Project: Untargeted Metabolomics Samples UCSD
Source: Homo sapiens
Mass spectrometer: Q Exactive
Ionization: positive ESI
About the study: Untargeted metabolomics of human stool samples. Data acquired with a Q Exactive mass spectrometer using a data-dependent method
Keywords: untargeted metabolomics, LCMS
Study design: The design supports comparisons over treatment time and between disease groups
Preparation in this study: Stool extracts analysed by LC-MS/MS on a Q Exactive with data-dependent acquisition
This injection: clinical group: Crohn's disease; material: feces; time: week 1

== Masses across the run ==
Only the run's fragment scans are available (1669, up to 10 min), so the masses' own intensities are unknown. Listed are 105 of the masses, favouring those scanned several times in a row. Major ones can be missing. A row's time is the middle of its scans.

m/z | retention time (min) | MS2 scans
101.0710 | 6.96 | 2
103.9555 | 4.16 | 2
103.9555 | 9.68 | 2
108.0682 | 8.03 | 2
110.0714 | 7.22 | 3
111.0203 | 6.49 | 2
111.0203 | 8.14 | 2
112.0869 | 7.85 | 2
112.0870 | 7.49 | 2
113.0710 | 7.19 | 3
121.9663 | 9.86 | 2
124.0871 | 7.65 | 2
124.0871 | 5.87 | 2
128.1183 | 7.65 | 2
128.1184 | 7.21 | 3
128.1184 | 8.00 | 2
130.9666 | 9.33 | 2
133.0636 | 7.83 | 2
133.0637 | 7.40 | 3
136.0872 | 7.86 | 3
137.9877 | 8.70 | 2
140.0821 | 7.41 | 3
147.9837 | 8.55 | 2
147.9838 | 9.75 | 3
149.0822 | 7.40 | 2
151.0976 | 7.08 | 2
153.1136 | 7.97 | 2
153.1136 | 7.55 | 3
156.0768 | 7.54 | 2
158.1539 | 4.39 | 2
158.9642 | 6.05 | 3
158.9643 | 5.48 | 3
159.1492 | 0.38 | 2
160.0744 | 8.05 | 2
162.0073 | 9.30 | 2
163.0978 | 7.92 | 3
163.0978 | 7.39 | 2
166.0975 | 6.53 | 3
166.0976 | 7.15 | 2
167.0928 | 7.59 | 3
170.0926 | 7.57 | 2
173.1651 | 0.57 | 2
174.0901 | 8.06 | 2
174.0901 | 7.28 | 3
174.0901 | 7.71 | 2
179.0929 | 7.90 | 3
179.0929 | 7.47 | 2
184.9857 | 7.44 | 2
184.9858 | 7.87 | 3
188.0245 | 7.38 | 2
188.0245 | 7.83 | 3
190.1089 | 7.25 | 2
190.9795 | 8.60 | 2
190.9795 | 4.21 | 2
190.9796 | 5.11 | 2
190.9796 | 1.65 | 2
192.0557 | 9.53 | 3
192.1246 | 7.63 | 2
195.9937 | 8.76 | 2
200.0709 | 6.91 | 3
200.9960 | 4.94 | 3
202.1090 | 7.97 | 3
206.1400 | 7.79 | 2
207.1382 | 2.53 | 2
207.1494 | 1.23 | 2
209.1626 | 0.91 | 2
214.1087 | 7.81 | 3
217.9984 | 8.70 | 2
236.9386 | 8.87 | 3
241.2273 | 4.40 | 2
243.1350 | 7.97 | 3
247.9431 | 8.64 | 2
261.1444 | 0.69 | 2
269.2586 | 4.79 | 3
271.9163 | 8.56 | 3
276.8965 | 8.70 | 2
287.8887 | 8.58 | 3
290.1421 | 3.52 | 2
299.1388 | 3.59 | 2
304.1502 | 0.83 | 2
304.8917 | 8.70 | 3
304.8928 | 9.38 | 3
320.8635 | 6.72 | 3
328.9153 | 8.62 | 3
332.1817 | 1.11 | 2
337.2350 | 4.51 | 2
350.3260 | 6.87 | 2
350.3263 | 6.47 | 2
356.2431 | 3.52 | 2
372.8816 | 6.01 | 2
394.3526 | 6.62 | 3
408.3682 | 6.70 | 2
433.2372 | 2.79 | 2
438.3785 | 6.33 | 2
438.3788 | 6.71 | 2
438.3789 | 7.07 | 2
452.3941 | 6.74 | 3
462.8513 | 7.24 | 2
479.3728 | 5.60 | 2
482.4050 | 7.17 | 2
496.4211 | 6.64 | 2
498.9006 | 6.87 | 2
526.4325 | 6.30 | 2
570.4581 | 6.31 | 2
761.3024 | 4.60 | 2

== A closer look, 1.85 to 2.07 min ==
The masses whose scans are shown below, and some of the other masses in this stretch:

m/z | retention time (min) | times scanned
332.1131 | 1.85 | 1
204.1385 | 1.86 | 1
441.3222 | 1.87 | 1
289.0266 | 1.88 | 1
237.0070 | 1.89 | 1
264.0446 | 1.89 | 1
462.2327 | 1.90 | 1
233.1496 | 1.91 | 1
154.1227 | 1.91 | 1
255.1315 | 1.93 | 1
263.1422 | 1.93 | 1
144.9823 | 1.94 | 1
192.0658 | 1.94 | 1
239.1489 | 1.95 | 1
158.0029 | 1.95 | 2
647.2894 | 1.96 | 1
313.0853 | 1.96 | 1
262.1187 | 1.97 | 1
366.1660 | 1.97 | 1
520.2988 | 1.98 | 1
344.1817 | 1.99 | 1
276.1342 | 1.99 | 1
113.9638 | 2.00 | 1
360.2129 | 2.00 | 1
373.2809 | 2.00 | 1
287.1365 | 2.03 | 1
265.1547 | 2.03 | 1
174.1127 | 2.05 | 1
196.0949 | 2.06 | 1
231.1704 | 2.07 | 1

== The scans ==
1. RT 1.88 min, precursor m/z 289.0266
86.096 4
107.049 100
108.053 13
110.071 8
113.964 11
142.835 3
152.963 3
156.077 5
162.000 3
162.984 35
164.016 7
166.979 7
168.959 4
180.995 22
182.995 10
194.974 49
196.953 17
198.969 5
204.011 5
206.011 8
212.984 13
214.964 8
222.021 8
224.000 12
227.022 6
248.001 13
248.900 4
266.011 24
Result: Small ions: 107.049 C7H7O+.

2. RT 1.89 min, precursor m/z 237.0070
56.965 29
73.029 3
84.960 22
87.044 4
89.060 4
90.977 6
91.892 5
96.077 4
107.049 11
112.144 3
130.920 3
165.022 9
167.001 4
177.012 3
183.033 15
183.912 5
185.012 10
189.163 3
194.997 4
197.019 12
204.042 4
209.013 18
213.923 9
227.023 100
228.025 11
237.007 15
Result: Likely calcium adduct ion: CaC9H9O5+.

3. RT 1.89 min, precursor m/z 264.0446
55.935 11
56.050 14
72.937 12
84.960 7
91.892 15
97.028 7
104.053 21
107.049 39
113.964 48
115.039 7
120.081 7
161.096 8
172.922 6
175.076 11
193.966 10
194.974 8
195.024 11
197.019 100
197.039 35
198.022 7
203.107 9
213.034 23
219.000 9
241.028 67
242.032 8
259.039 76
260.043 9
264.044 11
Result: Small ions: 107.049 C7H7O+, 97.028 C5H5O2+, 56.050 C3H6N+.

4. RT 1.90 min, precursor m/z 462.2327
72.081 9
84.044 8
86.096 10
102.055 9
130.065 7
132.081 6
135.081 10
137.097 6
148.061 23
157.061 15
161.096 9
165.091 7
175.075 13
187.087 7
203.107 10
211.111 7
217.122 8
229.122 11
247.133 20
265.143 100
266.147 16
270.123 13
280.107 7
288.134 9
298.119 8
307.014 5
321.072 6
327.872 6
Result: Best ion formula, uncertain: C21H36NO10+.
Peak formulas, by exact mass: 135.081: C9H11O+ | 137.097: C9H13O+ | 161.096: C11H13O+ | 165.091: C10H13O2+ | 175.075: C11H11O2+ | 203.107: C13H15O2+ | 211.111: C15H15O+ | 217.122: C14H17O2+ | 229.122: C15H17O2+ | 247.133: C15H19O3+ | 265.143: C15H21O4+

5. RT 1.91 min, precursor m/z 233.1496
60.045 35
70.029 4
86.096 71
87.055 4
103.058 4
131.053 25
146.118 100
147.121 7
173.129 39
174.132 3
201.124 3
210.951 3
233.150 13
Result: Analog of Ser-Ile (CCC(C)C(NC(=O)C(N)CO)C(=O)O); mass difference +14.0157, +CH2. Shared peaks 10, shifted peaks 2. Formula C10H20N2O4, [M+H]+. Treat the relationship as a lead only.
Peak formulas, by exact mass: 60.045: C2H6NO+ | 86.096: C5H12N+ | 87.055: C3H7N2O+ | 146.118: C7H16NO2+ | 173.129: C8H17N2O2+ | 201.124: C9H17N2O3+ | 233.150: C10H21N2O4+ (precursor)

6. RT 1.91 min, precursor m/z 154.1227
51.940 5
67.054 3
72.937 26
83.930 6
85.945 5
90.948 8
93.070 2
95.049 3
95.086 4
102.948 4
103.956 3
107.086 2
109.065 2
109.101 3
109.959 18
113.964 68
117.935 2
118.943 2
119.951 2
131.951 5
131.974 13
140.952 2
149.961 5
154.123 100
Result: Likely inorganic or metal-containing ion.

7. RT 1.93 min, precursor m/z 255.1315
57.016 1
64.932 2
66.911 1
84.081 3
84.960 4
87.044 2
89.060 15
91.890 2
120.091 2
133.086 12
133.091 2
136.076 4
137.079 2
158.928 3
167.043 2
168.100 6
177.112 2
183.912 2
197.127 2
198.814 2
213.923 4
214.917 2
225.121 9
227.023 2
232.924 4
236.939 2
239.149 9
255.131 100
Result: Comes out with scan 5, and together they fit one molecule, C10H20N2O4, as [M+H]+ there and [M+Na]+ here. That would make the ion C10H20N2NaO4+.
Peak formulas, by exact mass: 84.081: C5H10N+ | 87.044: C4H7O2+ | 89.060: C4H9O2+ | 133.086: C6H13O3+ | 136.076: C8H10NO+ | 167.043: C5H8N2NaO3+ | 168.100: C7H15NNaO2+ | 177.112: C8H17O4+ | 197.127: C8H18N2NaO2+ | 225.121: C9H18N2NaO3+ | 255.131: C10H20N2NaO4+ (precursor)

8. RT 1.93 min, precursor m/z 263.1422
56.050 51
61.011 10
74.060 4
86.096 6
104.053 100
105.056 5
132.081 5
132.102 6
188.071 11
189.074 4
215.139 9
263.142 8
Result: C11H23N2O3S+; most likely C11H22N2O3S as [M+H]+. No structure assigned. Class: Carboxylic acids and derivatives.
Peak formulas, by exact mass: 56.050: C3H6N+ | 61.011: C2H5S+ | 74.060: C3H8NO+ | 86.096: C5H12N+ | 104.053: C4H10NS+ | 132.081: C9H10N+ | 132.102: C6H14NO2+ | 215.139: C10H19N2O3+ | 263.142: C11H23N2O3S+ (precursor)

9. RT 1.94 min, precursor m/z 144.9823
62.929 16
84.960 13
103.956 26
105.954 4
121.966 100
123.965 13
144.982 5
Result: Likely inorganic or metal-containing ion.

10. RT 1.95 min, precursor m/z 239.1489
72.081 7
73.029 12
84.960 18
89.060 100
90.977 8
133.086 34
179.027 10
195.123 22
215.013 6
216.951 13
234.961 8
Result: [M+H]+ of C10H22O6; best candidate, uncertain: pentaethylene glycol, OCCOCCOCCOCCOCCO. Class: Organooxygen compounds.
Possible structures for C10H22O6 [M+H]+ (probability): pentaethylene glycol, OCCOCCOCCOCCOCCO: 54% | other: 46%
Peak formulas, by exact mass: 73.029: C3H5O2+ | 89.060: C4H9O2+ | 133.086: C6H13O3+ | 195.123: C8H19O5+

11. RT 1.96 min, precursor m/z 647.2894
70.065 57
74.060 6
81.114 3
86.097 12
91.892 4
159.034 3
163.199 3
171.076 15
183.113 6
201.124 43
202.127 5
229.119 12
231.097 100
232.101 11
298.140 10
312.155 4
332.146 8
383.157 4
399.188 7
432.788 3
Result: C26H43N6O13+; most likely C26H42N6O13 as [M+H]+. No structure assigned. Class: Polypeptides.
Possible structures for C26H42N6O13 [M+H]+ (probability): CC(C)CC(NC(=O)C(N)CC(=O)O)C(=O)NC(CO)C(=O)NC(C(=O)N1CCCC1C(=O)NC(CC(=O)O)C(=O)O)C(C)O (in silico): 12% | other: 88%
Peak formulas, by exact mass: 70.065: C4H8N+ | 74.060: C3H8NO+ | 86.097: C5H12N+ | 171.076: C7H11N2O3+ | 183.113: C9H15N2O2+ | 201.124: C9H17N2O3+ | 229.119: C10H17N2O4+ | 231.097: C9H15N2O5+ | 298.140: C13H20N3O5+ | 312.155: C14H22N3O5+ | 332.146: C13H22N3O7+ | 383.157: C16H23N4O7+ | 399.188: C17H27N4O7+

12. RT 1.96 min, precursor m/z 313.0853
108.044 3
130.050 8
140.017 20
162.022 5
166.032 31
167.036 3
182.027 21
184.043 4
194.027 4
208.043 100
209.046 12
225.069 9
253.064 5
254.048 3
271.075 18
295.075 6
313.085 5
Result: [M+H]+ of C13H16N2O5S, probably Acetaminophen mercapturate, CC(=O)Nc1ccc(O)c(SCC(NC(C)=O)C(=O)O)c1. Class: Carboxylic acids and derivatives.
Possible structures for C13H16N2O5S [M+H]+ (probability): Acetaminophen mercapturate, CC(=O)Nc1ccc(O)c(SCC(NC(C)=O)C(=O)O)c1: 75% | other: 25%
Peak formulas, by exact mass: 130.050: C5H8NO3+ | 140.017: C6H6NOS+ | 162.022: C5H8NO3S+ | 166.032: C8H8NOS+ | 182.027: C8H8NO2S+ | 184.043: C8H10NO2S+ | 194.027: C9H8NO2S+ | 208.043: C10H10NO2S+ | 225.069: C10H13N2O2S+ | 253.064: C11H13N2O3S+ | 271.075: C11H15N2O4S+ | 295.075: C13H15N2O4S+ | 313.085: C13H17N2O5S+ (precursor)

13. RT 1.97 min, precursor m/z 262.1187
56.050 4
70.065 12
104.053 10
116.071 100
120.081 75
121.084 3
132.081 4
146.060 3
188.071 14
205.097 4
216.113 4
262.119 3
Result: [M+H]+ of C13H15N3O3; probably Glycyl-tryptophan, NCC(=O)NC(Cc1c[nH]c2ccccc12)C(=O)O or a near isomer. Class: Carboxylic acids and derivatives.
Peak formulas, by exact mass: 70.065: C4H8N+ | 116.071: C5H10NO2+ | 120.081: C8H10N+ | 188.071: C11H10NO2+ | 216.113: C12H14N3O+ | 262.119: C13H16N3O3+ (precursor)

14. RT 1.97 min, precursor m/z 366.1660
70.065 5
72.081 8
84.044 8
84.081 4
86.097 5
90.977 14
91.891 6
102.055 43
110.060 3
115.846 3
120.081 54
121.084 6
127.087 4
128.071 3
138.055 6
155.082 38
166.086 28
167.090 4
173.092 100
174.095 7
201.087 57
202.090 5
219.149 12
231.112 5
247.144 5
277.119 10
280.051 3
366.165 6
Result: [M+H]+ of C17H23N3O6; a weak lead is Glu-Ala-Phe, CC(NC(=O)C(N)CCC(=O)O)C(=O)NC(Cc1ccccc1)C(=O)O or something close to it.
Possible structures for C17H23N3O6 [M+H]+ (probability): Glu-Ala-Phe, CC(NC(=O)C(N)CCC(=O)O)C(=O)NC(Cc1ccccc1)C(=O)O: 19% | Ala-Glu-Phe, CC(N)C(=O)NC(CCC(=O)O)C(=O)NC(Cc1ccccc1)C(=O)O: 9% | other: 72%
Peak formulas, by exact mass: 70.065: C4H8N+ | 72.081: C4H10N+ | 84.044: C4H6NO+ | 84.081: C5H10N+ | 86.097: C5H12N+ | 102.055: C4H8NO2+ | 120.081: C8H10N+ | 138.055: C7H8NO2+ | 155.082: C7H11N2O2+ | 166.086: C9H12NO2+ | 173.092: C7H13N2O3+ | 201.087: C8H13N2O4+ | 219.149: C13H19N2O+ | 231.112: C13H15N2O2+ | 247.144: C14H19N2O2+ | 277.119: C14H17N2O4+ | 366.165: C17H24N3O6+ (precursor)

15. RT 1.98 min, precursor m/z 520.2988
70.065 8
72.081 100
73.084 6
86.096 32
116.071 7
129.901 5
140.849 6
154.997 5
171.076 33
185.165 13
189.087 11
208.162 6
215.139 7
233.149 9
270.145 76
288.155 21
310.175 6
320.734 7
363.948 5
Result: [M+H]+ of C22H41N5O9; a weak lead is Seryl-Threonyl-Valyl-Leucyl-Threonine, CC(C)CC(NC(=O)C(NC(=O)C(NC(=O)C(N)CO)C(C)O)C(C)C)C(=O)NC(C(=O)O)C(C)O or something close to it. Class: Carboxylic acids and derivatives.
Peak formulas, by exact mass: 70.065: C4H8N+ | 72.081: C4H10N+ | 86.096: C5H12N+ | 116.071: C5H10NO2+ | 171.076: C7H11N2O3+ | 185.165: C10H21N2O+ | 189.087: C7H13N2O4+ | 215.139: C10H19N2O3+ | 233.149: C10H21N2O4+ | 270.145: C12H20N3O4+ | 288.155: C12H22N3O5+

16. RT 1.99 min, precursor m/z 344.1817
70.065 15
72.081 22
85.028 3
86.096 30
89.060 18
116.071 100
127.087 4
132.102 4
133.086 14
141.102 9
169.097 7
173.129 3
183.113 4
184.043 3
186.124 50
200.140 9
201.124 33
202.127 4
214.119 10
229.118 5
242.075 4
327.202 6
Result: [M+H]+ of C15H25N3O6; a weak lead is Asp-Leu-Pro, CC(C)CC(NC(=O)C(N)CC(=O)O)C(=O)N1CCCC1C(=O)O or something close to it.
Peak formulas, by exact mass: 70.065: C4H8N+ | 72.081: C4H10N+ | 86.096: C5H12N+ | 89.060: C4H9O2+ | 116.071: C5H10NO2+ | 133.086: C6H13O3+ | 141.102: C7H13N2O+ | 169.097: C8H13N2O2+ | 183.113: C9H15N2O2+ | 186.124: C8H16N3O2+ | 200.140: C9H18N3O2+ | 201.124: C9H17N2O3+ | 214.119: C9H16N3O3+ | 229.118: C10H17N2O4+

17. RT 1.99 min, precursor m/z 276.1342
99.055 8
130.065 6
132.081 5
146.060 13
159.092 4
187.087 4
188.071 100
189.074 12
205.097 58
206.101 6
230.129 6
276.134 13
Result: [M+H]+ of C14H17N3O3; probably Alanyl-tryptophan, CC(N)C(=O)NC(Cc1c[nH]c2ccccc12)C(=O)O or a near isomer. Class: Carboxylic acids and derivatives.
Peak formulas, by exact mass: 99.055: C4H7N2O+ | 130.065: C9H8N+ | 132.081: C9H10N+ | 146.060: C9H8NO+ | 159.092: C10H11N2+ | 188.071: C11H10NO2+ | 205.097: C11H13N2O2+ | 230.129: C13H16N3O+ | 276.134: C14H18N3O3+ (precursor)

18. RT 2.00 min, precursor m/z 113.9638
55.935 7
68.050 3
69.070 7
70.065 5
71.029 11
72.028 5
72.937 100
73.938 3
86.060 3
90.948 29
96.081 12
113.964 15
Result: Likely iron adduct ion: FeC2H4NO+.

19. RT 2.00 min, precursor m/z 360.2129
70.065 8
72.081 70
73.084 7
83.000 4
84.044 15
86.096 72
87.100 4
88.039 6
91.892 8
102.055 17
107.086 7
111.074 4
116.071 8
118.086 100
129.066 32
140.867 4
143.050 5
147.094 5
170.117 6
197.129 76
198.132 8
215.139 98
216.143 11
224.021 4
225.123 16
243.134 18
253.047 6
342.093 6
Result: [M+H]+ of C16H29N3O6; a weak lead is Glu-Ile-Val, CCC(C)C(NC(=O)C(N)CCC(=O)O)C(=O)NC(C(=O)O)C(C)C or something close to it. Class: Polypeptides.
Possible structures for C16H29N3O6 [M+H]+ (probability): Glu-Ile-Val, CCC(C)C(NC(=O)C(N)CCC(=O)O)C(=O)NC(C(=O)O)C(C)C: 34% | Glu-Leu-Val, CC(C)CC(NC(=O)C(N)CCC(=O)O)C(=O)NC(C(=O)O)C(C)C: 9% | other: 57%
Peak formulas, by exact mass: 70.065: C4H8N+ | 72.081: C4H10N+ | 84.044: C4H6NO+ | 86.096: C5H12N+ | 88.039: C3H6NO2+ | 102.055: C4H8NO2+ | 107.086: C8H11+ | 116.071: C5H10NO2+ | 118.086: C5H12NO2+ | 129.066: C5H9N2O2+ | 170.117: C9H16NO2+ | 197.129: C10H17N2O2+ | 215.139: C10H19N2O3+ | 225.123: C11H17N2O3+ | 243.134: C11H19N2O4+

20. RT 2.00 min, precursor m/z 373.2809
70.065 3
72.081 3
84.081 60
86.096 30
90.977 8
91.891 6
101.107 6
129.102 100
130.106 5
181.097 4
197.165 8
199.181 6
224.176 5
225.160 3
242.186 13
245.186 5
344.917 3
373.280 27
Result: [M+H]+ of C18H36N4O4; a weak lead is Leu-Lys-Leu, CC(C)CC(N)C(=O)NC(CCCCN)C(=O)NC(CC(C)C)C(=O)O or something close to it. Class: Polypeptides.
Peak formulas, by exact mass: 84.081: C5H10N+ | 86.096: C5H12N+ | 101.107: C5H13N2+ | 129.102: C6H13N2O+ | 181.097: C9H13N2O2+ | 197.165: C11H21N2O+ | 199.181: C11H23N2O+ | 224.176: C12H22N3O+ | 242.186: C12H24N3O2+ | 245.186: C12H25N2O3+ | 373.280: C18H37N4O4+ (precursor)

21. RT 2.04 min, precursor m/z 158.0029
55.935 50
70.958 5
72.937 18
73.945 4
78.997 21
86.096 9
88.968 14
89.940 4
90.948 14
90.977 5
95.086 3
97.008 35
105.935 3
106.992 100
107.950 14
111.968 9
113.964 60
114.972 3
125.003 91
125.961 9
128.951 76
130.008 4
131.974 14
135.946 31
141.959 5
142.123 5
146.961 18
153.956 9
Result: Likely inorganic or metal-containing ion. A better scan would help confirm this.

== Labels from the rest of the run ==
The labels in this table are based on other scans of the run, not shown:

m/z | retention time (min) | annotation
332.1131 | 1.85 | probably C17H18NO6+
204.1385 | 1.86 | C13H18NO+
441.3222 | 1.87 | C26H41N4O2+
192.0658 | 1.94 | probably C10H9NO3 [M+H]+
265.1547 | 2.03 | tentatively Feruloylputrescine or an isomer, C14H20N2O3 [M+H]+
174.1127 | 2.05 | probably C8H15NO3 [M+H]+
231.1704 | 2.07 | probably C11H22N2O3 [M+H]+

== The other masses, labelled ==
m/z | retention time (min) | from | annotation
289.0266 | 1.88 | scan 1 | unlabelled
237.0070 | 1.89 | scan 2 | probably a calcium adduct ion
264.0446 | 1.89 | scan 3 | unlabelled
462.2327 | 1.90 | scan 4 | tentatively C21H36NO10+
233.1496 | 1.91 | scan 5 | probably C10H20N2O4 [M+H]+
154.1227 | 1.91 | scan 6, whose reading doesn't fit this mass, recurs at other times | unlabelled (perhaps background, or a peak's tail)
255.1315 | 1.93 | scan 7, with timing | probably [M+Na]+ of the molecule that gives 233.1496 (C10H20N2O4)
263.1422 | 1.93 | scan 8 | probably C11H22N2O3S [M+H]+
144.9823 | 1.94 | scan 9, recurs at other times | probably an inorganic or metal-containing ion (perhaps background, or a peak's tail)
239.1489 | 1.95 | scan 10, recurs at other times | tentatively pentaethylene glycol, C10H22O6 [M+H]+, usually a lab contaminant (perhaps background, or a peak's tail)
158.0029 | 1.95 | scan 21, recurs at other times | probably an inorganic or metal-containing ion (perhaps background, or a peak's tail)
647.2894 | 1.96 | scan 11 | probably C26H42N6O13 [M+H]+
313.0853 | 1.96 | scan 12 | likely Acetaminophen mercapturate, C13H16N2O5S [M+H]+
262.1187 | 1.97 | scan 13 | likely Glycyl-tryptophan or an isomer, C13H15N3O3 [M+H]+
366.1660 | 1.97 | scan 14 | tentatively Glu-Ala-Phe or an isomer, C17H23N3O6 [M+H]+
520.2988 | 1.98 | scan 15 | tentatively Seryl-Threonyl-Valyl-Leucyl-Threonine or an isomer, C22H41N5O9 [M+H]+
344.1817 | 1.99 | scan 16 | tentatively Asp-Leu-Pro or an isomer, C15H25N3O6 [M+H]+
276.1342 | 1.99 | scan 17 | likely Alanyl-tryptophan or an isomer, C14H17N3O3 [M+H]+
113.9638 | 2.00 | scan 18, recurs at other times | probably an iron adduct ion (perhaps background, or a peak's tail)
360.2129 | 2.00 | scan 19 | tentatively Glu-Ile-Val or an isomer, C16H29N3O6 [M+H]+
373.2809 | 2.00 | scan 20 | tentatively Leu-Lys-Leu or an isomer, C18H36N4O4 [M+H]+
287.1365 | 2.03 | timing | probably [M+Na]+ of the molecule that gives 265.1547 (tentatively Feruloylputrescine or an isomer)
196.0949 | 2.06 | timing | probably [M+Na]+ of the molecule that gives 174.1127 (C8H15NO3)

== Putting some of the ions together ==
- At 1.91 min, 2 masses probably come from one molecule, C10H20N2O4: 233.1496 [M+H]+ and 255.1315 [M+Na]+.
- At 2.03 min, 2 masses probably come from one molecule, tentatively Feruloylputrescine or an isomer (C14H20N2O3): 265.1547 [M+H]+ and 287.1365 [M+Na]+.
- At 2.05 min, 2 masses probably come from one molecule, C8H15NO3: 174.1127 [M+H]+ and 196.0949 [M+Na]+.